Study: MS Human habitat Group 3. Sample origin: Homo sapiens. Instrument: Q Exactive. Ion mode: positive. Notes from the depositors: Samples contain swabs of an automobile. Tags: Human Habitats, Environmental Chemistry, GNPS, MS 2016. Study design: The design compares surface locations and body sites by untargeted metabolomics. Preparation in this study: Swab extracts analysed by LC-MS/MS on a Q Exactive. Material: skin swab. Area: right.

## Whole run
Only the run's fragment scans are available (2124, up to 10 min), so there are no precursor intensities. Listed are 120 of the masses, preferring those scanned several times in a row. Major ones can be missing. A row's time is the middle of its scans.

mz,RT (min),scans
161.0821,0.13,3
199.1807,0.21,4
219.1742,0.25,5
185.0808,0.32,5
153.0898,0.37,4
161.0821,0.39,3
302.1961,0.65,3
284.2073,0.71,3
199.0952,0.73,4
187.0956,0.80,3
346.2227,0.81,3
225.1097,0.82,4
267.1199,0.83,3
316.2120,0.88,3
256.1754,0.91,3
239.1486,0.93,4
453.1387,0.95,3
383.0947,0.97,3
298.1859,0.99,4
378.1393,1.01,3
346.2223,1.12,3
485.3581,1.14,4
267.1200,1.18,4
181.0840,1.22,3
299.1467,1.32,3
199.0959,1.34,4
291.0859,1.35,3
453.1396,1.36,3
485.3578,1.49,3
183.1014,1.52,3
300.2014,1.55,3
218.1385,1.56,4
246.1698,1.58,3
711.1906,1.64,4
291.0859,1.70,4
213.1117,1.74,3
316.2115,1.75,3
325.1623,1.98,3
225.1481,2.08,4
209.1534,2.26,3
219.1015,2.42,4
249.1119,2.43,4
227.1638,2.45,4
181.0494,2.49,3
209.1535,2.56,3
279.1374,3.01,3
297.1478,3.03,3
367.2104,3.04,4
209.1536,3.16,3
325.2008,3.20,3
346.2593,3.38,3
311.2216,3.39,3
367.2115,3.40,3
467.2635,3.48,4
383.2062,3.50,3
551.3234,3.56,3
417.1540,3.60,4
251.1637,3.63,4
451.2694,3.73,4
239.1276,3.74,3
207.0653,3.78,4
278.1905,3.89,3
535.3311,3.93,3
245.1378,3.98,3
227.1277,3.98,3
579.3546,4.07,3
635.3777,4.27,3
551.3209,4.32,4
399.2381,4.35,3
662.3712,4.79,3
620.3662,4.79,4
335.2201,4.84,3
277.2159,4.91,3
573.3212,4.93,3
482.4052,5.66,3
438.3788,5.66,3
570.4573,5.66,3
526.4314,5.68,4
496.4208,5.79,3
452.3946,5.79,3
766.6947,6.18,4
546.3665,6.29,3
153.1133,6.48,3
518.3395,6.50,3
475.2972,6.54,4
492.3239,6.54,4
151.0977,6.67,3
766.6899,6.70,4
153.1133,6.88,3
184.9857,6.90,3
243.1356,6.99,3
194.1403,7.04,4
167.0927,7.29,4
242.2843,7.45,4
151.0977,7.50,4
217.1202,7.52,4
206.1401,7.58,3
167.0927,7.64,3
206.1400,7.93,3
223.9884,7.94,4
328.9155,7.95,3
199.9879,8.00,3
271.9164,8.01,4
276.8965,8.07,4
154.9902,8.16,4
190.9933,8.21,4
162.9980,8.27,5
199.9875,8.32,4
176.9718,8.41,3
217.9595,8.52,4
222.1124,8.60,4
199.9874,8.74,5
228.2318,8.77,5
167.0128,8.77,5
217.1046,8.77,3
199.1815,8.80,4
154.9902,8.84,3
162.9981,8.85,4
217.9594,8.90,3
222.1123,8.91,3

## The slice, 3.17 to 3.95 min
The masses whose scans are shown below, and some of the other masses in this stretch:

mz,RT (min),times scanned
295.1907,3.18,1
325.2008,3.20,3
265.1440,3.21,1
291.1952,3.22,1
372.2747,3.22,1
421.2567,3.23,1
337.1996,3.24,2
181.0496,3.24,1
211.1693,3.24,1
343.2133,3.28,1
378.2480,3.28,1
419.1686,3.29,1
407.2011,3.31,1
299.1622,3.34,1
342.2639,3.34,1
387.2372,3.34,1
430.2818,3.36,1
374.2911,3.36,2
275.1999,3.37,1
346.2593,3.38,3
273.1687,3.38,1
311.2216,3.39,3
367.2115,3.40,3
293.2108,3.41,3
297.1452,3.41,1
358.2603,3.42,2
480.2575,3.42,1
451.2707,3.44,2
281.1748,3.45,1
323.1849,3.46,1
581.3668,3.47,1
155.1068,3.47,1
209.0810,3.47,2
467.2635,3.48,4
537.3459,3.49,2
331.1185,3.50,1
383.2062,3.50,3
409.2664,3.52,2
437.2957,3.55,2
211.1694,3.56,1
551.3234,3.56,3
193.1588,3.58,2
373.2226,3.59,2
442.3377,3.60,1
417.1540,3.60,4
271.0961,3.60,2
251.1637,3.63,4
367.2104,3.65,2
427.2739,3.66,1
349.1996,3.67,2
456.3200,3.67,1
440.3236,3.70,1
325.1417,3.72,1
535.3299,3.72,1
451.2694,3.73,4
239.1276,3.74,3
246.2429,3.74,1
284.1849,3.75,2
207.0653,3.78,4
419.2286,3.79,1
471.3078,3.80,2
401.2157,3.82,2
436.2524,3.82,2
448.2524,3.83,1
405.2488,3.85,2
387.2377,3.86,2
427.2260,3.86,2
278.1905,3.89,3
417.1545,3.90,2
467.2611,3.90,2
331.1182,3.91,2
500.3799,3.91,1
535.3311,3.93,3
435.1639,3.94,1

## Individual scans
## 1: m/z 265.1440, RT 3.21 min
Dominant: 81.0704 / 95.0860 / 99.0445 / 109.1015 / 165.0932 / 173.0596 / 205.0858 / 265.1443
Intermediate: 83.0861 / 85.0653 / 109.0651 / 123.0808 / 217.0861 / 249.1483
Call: Best ion formula, uncertain: C15H21O4+. Confidence 0.78.
Assigned peaks: m/z 265.1443 precursor; m/z 217.0861 C13H13O3+; m/z 205.0858 C12H13O3+ (loss of C3H8O); m/z 109.1015 C8H13+; m/z 109.0651 C7H9O+; m/z 99.0445 C5H7O2+; m/z 95.0860 C7H11+; m/z 85.0653 C5H9O+; m/z 83.0861 C6H11+; m/z 81.0704 C6H9+

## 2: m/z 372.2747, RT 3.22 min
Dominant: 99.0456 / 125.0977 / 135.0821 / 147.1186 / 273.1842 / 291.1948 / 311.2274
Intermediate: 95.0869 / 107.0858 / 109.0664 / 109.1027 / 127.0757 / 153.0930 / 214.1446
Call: Best ion formula, uncertain: C20H38NO5+. This scan alone may not settle the call. Much of the strong signal is not assigned to this ion.

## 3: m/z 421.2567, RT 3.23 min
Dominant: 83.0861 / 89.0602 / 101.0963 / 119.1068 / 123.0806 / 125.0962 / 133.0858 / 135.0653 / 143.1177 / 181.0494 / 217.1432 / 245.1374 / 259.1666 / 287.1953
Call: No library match. No formula scored well. Fragments with one fitting formula: 119.1068 C6H15O2+, 101.0963 C6H13O+, 89.0602 C4H9O2+, 83.0861 C6H11+. Commonly read as 89.0602 (polyethylene glycol unit), though other structures fit.

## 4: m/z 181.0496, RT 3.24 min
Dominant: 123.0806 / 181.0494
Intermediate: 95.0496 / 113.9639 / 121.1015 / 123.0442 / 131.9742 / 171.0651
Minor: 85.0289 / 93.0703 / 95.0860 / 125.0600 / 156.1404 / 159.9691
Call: Ion formula C9H9O4+; adduct and structure open.

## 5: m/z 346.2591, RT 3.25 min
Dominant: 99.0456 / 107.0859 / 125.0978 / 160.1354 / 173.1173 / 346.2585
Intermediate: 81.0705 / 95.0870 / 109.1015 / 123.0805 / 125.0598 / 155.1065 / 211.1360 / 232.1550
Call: Best ion formula, uncertain: C18H36NO5+. This scan alone may not settle the call.

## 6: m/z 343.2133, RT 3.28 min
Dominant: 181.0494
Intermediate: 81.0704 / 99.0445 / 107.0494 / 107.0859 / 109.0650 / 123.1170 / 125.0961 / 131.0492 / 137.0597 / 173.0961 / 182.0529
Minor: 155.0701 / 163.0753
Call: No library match. No formula scored well. Fragments with one fitting formula: 123.1170 C9H15+, 109.0650 C7H9O+, 107.0859 C8H11+, 107.0494 C7H7O+, 99.0445 C5H7O2+, 81.0704 C6H9+.

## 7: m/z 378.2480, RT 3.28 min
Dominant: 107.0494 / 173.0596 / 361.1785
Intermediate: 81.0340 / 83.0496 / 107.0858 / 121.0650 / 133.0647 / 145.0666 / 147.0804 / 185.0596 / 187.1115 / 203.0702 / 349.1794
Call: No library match. No formula scored well. Fragments with one fitting formula: 121.0650 C8H9O+, 107.0858 C8H11+, 107.0494 C7H7O+, 83.0496 C5H7O+, 81.0340 C5H5O+.

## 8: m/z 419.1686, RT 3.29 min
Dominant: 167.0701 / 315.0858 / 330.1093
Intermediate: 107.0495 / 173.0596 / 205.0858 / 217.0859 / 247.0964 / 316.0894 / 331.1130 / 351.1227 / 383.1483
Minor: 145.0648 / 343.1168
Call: [M+H]+ of C22H26O8; probably syringaresinol, COc1cc(C2OCC3C(c4cc(OC)c(O)c(OC)c4)OCC23)cc(OC)c1O or a near isomer. Confidence 0.80.
Assigned peaks: m/z 383.1483 C22H23O6+ (loss of 2 H2O); m/z 351.1227 C21H19O5+; m/z 343.1168 C19H19O6+ (loss of C3H8O2); m/z 330.1093 C18H18O6+•; m/z 315.0858 C17H15O6+; m/z 247.0964 C14H15O4+; m/z 217.0859 C13H13O3+; m/z 205.0858 C12H13O3+; m/z 173.0596 C11H9O2+; m/z 167.0701 C9H11O3+; m/z 145.0648 C10H9O+; m/z 107.0495 C7H7O+
Possible structures for C22H26O8 [M+H]+ (probability): 33% syringaresinol, COc1cc(C2OCC3C(c4cc(OC)c(O)c(OC)c4)OCC23)cc(OC)c1O; 67% something else

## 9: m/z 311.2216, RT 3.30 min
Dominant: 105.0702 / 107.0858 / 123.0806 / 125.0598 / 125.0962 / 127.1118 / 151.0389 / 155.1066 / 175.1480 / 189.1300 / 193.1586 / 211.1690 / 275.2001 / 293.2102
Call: Ion formula C18H31O4+; adduct and structure open. Confidence 0.99.
Assigned peaks: m/z 275.2001 C18H27O2+ (loss of 2 H2O); m/z 211.1690 C13H23O2+; m/z 193.1586 C13H21O+; m/z 175.1480 C13H19+; m/z 155.1066 C9H15O2+; m/z 151.0389 C8H7O3+; m/z 127.1118 C8H15O+; m/z 125.0598 C7H9O2+; m/z 107.0858 C8H11+; m/z 105.0702 C8H9+

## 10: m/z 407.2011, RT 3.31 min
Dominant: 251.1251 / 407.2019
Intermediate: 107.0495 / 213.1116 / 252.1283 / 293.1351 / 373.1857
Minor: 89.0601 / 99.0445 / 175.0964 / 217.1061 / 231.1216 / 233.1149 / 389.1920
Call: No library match. No formula scored well. Fragments with one fitting formula: 107.0495 C7H7O+, 99.0445 C5H7O2+, 89.0601 C4H9O2+.

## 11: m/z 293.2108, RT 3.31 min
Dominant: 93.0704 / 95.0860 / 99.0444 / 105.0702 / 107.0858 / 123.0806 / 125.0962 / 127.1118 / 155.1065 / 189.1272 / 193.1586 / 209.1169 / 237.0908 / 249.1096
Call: Ion formula C18H29O3+; adduct and structure open. Confidence 1.00.
Assigned peaks: m/z 209.1169 C12H17O3+ (loss of C6H12); m/z 193.1586 C13H21O+; m/z 189.1272 C13H17O+; m/z 155.1065 C9H15O2+; m/z 127.1118 C8H15O+; m/z 107.0858 C8H11+; m/z 105.0702 C8H9+; m/z 99.0444 C5H7O2+; m/z 95.0860 C7H11+; m/z 93.0704 C7H9+

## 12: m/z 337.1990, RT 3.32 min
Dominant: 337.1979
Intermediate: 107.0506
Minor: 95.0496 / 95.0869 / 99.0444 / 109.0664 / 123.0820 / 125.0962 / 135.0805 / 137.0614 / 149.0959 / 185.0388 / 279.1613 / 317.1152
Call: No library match. No formula scored well. Fragments with one fitting formula: 99.0444 C5H7O2+, 95.0496 C6H7O+.

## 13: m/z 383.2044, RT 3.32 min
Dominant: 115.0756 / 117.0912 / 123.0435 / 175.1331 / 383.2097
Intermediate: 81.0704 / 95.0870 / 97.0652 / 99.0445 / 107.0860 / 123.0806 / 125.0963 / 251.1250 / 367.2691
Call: Tentatively Tributyl citrate, CCCCOC(=O)CC(O)(CC(=O)OCCCC)C(=O)OCCCC (C18H32O7, [M+Na]+). This spectrum alone may not be enough to confirm it. Confidence 0.51.
Assigned peaks: m/z 251.1250 C12H20NaO4+; m/z 175.1331 C9H19O3+; m/z 123.0435 C7H7O2+; m/z 117.0912 C6H13O2+; m/z 115.0756 C6H11O2+; m/z 107.0860 C8H11+; m/z 99.0445 C5H7O2+; m/z 97.0652 C6H9O+; m/z 81.0704 C6H9+
Possible structures for C18H32O7 [M+Na]+ (probability): 51% Tributyl citrate, CCCCOC(=O)CC(O)(CC(=O)OCCCC)C(=O)OCCCC; 49% something else

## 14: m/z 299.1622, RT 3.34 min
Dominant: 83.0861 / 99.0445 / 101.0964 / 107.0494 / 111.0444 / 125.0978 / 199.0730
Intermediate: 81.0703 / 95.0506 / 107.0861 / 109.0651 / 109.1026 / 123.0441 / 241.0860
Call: Tentatively Bis(2-butoxyethyl) hydrogen phosphate, CCCCOCCOP(=O)(O)OCCOCCCC (C12H27O6P, [M+H]+). Confidence 0.53. Likely class: Organic phosphoric acids and derivatives. This scan alone may not settle the call.
Assigned peaks: m/z 199.0730 C6H16O5P+; m/z 123.0441 C7H7O2+; m/z 111.0444 C6H7O2+; m/z 109.0651 C7H9O+; m/z 107.0861 C8H11+; m/z 107.0494 C7H7O+; m/z 101.0964 C6H13O+; m/z 99.0445 C5H7O2+; m/z 83.0861 C6H11+; m/z 81.0703 C6H9+
Possible structures for C12H27O6P [M+H]+ (probability): 53% Bis(2-butoxyethyl) hydrogen phosphate, CCCCOCCOP(=O)(O)OCCOCCCC; 47% something else

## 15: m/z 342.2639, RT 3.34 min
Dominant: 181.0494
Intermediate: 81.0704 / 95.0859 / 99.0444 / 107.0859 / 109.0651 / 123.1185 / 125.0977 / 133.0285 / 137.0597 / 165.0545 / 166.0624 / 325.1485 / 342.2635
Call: Best ion formula, uncertain: C19H36NO4+.

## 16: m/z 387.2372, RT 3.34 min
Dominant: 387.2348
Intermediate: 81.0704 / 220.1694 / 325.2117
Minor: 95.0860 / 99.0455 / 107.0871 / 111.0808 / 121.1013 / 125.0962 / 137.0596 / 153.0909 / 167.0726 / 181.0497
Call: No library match. No formula scored well. Fragments with one fitting formula: 111.0808 C7H11O+, 95.0860 C7H11+, 81.0704 C6H9+.

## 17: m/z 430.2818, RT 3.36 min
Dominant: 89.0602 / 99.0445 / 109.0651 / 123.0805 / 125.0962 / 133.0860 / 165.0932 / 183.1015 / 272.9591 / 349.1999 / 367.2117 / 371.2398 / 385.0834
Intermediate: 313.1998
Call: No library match. No formula scored well. Fragments with one fitting formula: 109.0651 C7H9O+, 99.0445 C5H7O2+, 89.0602 C4H9O2+. Commonly read as 89.0602 (polyethylene glycol unit), though other structures fit.

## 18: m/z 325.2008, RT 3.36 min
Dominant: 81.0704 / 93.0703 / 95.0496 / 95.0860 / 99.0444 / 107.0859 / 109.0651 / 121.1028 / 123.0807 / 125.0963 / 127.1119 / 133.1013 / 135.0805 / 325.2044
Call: Ion C18H29O5+, likely [M+H]+ of C18H28O5; structure open. Confidence 0.86.
Assigned peaks: m/z 325.2044 precursor; m/z 127.1119 C8H15O+; m/z 109.0651 C7H9O+; m/z 107.0859 C8H11+; m/z 99.0444 C5H7O2+; m/z 95.0860 C7H11+; m/z 95.0496 C6H7O+; m/z 93.0703 C7H9+; m/z 81.0704 C6H9+
Possible structures for C18H28O5 [M+H]+ (probability): 9% Hymeglusin, CC(=CC(=O)O)C=C(C)CC(C)CCCCC1OC(=O)C1CO; 5% CC12CC3OCCCC3OC1CC1OC3CCCOC3CC1O2; 86% something else

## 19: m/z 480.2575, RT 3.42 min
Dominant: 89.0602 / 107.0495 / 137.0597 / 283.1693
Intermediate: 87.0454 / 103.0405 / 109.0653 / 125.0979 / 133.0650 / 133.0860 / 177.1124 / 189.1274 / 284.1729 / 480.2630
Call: [M+NH4]+ of C25H34O8; probably OCC1OC(OC(CCCCc2ccc(O)cc2)CCc2ccc(O)cc2)C(O)C(O)C1O or a near isomer. Confidence 0.75. Likely class: Diarylheptanoids.
Assigned peaks: m/z 480.2630 precursor; m/z 283.1693 C19H23O2+; m/z 189.1274 C13H17O+; m/z 177.1124 C8H17O4+; m/z 137.0597 C8H9O2+; m/z 133.0650 C9H9O+; m/z 109.0653 C7H9O+; m/z 107.0495 C7H7O+; m/z 89.0602 C4H9O2+

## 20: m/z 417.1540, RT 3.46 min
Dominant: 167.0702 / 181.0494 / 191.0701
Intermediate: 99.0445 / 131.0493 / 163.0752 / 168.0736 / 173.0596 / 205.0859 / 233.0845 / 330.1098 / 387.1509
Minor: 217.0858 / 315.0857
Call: Ion formula C22H25O8+; adduct and structure open. Confidence 0.96.
Assigned peaks: m/z 330.1098 C18H18O6+•; m/z 315.0857 C17H15O6+; m/z 217.0858 C13H13O3+; m/z 205.0859 C12H13O3+; m/z 191.0701 C11H11O3+; m/z 181.0494 C9H9O4+; m/z 173.0596 C11H9O2+; m/z 167.0702 C9H11O3+; m/z 163.0752 C10H11O2+; m/z 131.0493 C9H7O+; m/z 99.0445 C5H7O2+

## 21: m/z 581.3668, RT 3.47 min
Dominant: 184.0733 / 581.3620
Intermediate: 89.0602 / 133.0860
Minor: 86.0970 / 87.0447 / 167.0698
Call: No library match. No formula scored well. Fragments with one fitting formula: 89.0602 C4H9O2+, 86.0970 C5H12N+. Commonly read as 89.0602 (polyethylene glycol unit), though other structures fit.

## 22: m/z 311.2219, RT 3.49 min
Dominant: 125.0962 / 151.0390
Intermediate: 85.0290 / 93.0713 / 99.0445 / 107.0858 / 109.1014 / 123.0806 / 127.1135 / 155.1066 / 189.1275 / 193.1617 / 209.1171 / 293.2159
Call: Ion formula C18H31O4+; adduct and structure open. Confidence 1.00.
Assigned peaks: m/z 209.1171 C12H17O3+; m/z 155.1066 C9H15O2+; m/z 151.0390 C8H7O3+; m/z 109.1014 C8H13+; m/z 107.0858 C8H11+; m/z 99.0445 C5H7O2+; m/z 85.0290 C4H5O2+

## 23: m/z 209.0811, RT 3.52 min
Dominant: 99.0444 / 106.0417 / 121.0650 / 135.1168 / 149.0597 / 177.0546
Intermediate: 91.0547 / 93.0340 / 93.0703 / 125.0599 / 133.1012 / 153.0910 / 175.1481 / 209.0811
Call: Ion formula C11H13O4+; adduct and structure open. Confidence 1.00.
Assigned peaks: m/z 209.0811 precursor; m/z 177.0546 C10H9O3+ (loss of CH4O); m/z 153.0910 C9H13O2+ (loss of C2O2); m/z 149.0597 C9H9O2+ (loss of C2H4O2); m/z 125.0599 C7H9O2+ (loss of C4H4O2); m/z 121.0650 C8H9O+ (loss of C3H4O3); m/z 106.0417 C7H6O+•; m/z 99.0444 C5H7O2+; m/z 93.0703 C7H9+; m/z 93.0340 C6H5O+; m/z 91.0547 C7H7+

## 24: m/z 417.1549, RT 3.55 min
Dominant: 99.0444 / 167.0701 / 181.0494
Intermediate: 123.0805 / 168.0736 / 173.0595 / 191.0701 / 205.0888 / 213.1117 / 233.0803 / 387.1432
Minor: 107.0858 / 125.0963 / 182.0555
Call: Ion formula C22H25O8+; adduct and structure open. Confidence 0.96.
Assigned peaks: m/z 387.1432 C21H23O7+ (loss of CH2O); m/z 233.0803 C13H13O4+; m/z 213.1117 C11H17O4+; m/z 191.0701 C11H11O3+; m/z 181.0494 C9H9O4+; m/z 173.0595 C11H9O2+; m/z 167.0701 C9H11O3+; m/z 107.0858 C8H11+; m/z 99.0444 C5H7O2+

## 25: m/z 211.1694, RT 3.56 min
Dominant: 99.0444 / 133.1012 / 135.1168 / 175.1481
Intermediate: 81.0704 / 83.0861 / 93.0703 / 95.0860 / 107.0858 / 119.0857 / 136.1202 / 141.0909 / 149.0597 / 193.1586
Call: Ion C13H23O2+, likely [M+H]+ of C13H22O2; structure open. Confidence 0.97.
Assigned peaks: m/z 193.1586 C13H21O+ (loss of H2O); m/z 175.1481 C13H19+ (loss of 2 H2O); m/z 141.0909 C8H13O2+ (loss of C5H10); m/z 135.1168 C10H15+ (loss of C3H8O2); m/z 107.0858 C8H11+; m/z 99.0444 C5H7O2+; m/z 95.0860 C7H11+; m/z 93.0703 C7H9+; m/z 83.0861 C6H11+; m/z 81.0704 C6H9+

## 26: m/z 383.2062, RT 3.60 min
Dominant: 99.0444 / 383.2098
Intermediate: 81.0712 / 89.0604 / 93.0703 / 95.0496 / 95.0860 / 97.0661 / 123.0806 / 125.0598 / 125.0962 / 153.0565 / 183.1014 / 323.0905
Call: Ion formula C20H31O7+; adduct and structure open. Another ion of the same compound would help confirm this. Confidence 0.91.
Assigned peaks: m/z 383.2098 precursor; m/z 183.1014 C10H15O3+; m/z 125.0598 C7H9O2+; m/z 99.0444 C5H7O2+; m/z 95.0860 C7H11+; m/z 95.0496 C6H7O+; m/z 93.0703 C7H9+; m/z 89.0604 C4H9O2+

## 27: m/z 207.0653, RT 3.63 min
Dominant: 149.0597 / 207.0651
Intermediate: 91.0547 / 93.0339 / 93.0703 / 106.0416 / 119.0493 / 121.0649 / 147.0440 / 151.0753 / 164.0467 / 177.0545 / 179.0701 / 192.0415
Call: Ion formula C11H11O4+; adduct and structure open. Confidence 1.00.
Assigned peaks: m/z 207.0651 precursor; m/z 192.0415 C10H8O4+•; m/z 179.0701 C10H11O3+ (loss of CO); m/z 177.0545 C10H9O3+ (loss of CH2O); m/z 164.0467 C9H8O3+•; m/z 151.0753 C9H11O2+ (loss of C2O2); m/z 149.0597 C9H9O2+ (loss of C2H2O2); m/z 147.0440 C9H7O2+ (loss of C2H4O2); m/z 121.0649 C8H9O+ (loss of C3H2O3); m/z 119.0493 C8H7O+ (loss of C3H4O3); m/z 106.0416 C7H6O+•; m/z 93.0703 C7H9+; m/z 93.0339 C6H5O+; m/z 91.0547 C7H7+

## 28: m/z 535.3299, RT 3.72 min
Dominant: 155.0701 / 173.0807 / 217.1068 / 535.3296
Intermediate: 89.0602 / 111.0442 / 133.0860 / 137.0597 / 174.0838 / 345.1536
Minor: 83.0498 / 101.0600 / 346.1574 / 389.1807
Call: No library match. No formula scored well. Fragments with one fitting formula: 111.0442 C6H7O2+, 101.0600 C5H9O2+, 89.0602 C4H9O2+, 83.0498 C5H7O+. Commonly read as 89.0602 (polyethylene glycol unit), though other structures fit.

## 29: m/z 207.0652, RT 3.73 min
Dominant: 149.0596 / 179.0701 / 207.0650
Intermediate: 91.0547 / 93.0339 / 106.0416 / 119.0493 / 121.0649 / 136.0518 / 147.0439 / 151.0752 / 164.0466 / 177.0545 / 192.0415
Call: Ion formula C11H11O4+; adduct and structure open. Confidence 1.00.
Assigned peaks: m/z 207.0650 precursor; m/z 192.0415 C10H8O4+•; m/z 179.0701 C10H11O3+ (loss of CO); m/z 177.0545 C10H9O3+ (loss of CH2O); m/z 164.0466 C9H8O3+•; m/z 151.0752 C9H11O2+ (loss of C2O2); m/z 149.0596 C9H9O2+ (loss of C2H2O2); m/z 147.0439 C9H7O2+ (loss of C2H4O2); m/z 136.0518 C8H8O2+•; m/z 121.0649 C8H9O+ (loss of C3H2O3); m/z 119.0493 C8H7O+ (loss of C3H4O3); m/z 106.0416 C7H6O+•; m/z 93.0339 C6H5O+; m/z 91.0547 C7H7+

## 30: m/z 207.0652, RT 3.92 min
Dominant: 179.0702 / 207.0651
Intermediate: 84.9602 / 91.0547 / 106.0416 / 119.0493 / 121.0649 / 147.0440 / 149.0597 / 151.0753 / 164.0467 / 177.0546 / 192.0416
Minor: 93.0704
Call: Ion formula C11H11O4+; adduct and structure open. Confidence 1.00.
Assigned peaks: m/z 207.0651 precursor; m/z 192.0416 C10H8O4+•; m/z 179.0702 C10H11O3+ (loss of CO); m/z 177.0546 C10H9O3+ (loss of CH2O); m/z 164.0467 C9H8O3+•; m/z 151.0753 C9H11O2+ (loss of C2O2); m/z 149.0597 C9H9O2+ (loss of C2H2O2); m/z 147.0440 C9H7O2+ (loss of C2H4O2); m/z 121.0649 C8H9O+ (loss of C3H2O3); m/z 119.0493 C8H7O+ (loss of C3H4O3); m/z 106.0416 C7H6O+•; m/z 93.0704 C7H9+; m/z 91.0547 C7H7+

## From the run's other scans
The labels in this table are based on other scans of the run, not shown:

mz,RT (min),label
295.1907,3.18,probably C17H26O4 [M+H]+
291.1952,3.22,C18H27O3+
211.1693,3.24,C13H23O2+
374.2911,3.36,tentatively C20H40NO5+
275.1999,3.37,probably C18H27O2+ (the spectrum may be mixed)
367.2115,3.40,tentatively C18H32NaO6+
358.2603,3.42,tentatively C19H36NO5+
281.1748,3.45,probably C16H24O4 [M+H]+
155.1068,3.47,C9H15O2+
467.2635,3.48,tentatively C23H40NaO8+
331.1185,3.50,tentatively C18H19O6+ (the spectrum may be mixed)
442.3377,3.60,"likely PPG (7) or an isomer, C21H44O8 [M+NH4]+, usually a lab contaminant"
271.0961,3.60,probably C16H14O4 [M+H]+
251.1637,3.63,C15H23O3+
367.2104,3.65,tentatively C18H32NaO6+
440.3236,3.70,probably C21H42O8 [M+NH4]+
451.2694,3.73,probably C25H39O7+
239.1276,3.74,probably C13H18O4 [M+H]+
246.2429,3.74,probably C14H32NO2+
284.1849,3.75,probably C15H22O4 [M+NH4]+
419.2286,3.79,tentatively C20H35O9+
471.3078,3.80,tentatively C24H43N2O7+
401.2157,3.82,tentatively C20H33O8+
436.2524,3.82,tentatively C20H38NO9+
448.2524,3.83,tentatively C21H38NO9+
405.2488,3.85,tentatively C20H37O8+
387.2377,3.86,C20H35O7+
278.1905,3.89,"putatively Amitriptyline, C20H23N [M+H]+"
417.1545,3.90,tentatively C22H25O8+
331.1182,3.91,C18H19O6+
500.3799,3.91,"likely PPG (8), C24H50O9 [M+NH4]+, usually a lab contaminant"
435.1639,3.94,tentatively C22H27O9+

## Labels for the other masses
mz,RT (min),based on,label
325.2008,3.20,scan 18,probably C18H28O5 [M+H]+
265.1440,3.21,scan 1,tentatively C15H21O4+
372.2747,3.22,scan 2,tentatively C20H38NO5+ (the spectrum may be mixed)
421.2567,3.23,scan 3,unknown
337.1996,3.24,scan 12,unknown
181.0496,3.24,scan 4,probably C9H9O4+
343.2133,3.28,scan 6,unknown
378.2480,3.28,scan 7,unknown
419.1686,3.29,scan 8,"likely syringaresinol or an isomer, C22H26O8 [M+H]+"
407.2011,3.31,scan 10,unknown
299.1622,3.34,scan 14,"tentatively Bis(2-butoxyethyl) hydrogen phosphate, C12H27O6P [M+H]+, usually a lab contaminant"
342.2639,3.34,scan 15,tentatively C19H36NO4+
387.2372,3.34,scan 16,unknown
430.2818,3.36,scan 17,unknown
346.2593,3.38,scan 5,tentatively C18H36NO5+
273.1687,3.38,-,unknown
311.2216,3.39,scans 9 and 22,C18H31O4+
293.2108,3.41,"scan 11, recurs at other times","C18H29O3+ (perhaps background, or a peak's tail)"
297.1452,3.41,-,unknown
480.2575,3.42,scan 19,"likely OCC1OC(OC(CCCCc2ccc(O)cc2)CCc2ccc(O)cc2)C(O)C(O)C1O or an isomer, C25H34O8 [M+NH4]+"
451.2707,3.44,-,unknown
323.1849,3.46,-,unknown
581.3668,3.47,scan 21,unknown
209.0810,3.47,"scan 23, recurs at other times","C11H13O4+ (perhaps background, or a peak's tail)"
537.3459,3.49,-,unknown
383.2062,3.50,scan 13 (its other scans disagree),"tentatively Tributyl citrate, C18H32O7 [M+Na]+, usually a lab contaminant"
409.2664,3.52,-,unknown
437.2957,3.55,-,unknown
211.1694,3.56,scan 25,probably C13H22O2 [M+H]+
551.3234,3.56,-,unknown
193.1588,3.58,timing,probably [M+H-H2O]+ of the molecule that gives 211.1694 (C13H22O2)
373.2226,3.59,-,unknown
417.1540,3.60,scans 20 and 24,C22H25O8+
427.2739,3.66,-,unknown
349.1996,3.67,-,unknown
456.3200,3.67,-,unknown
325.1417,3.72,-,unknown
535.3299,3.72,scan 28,unknown
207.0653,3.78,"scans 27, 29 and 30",C11H11O4+
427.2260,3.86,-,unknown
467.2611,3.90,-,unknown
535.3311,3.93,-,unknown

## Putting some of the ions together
- At 3.56 min, 2 masses probably come from one molecule, C13H22O2: 211.1694 [M+H]+ and 193.1588 [M+H-H2O]+.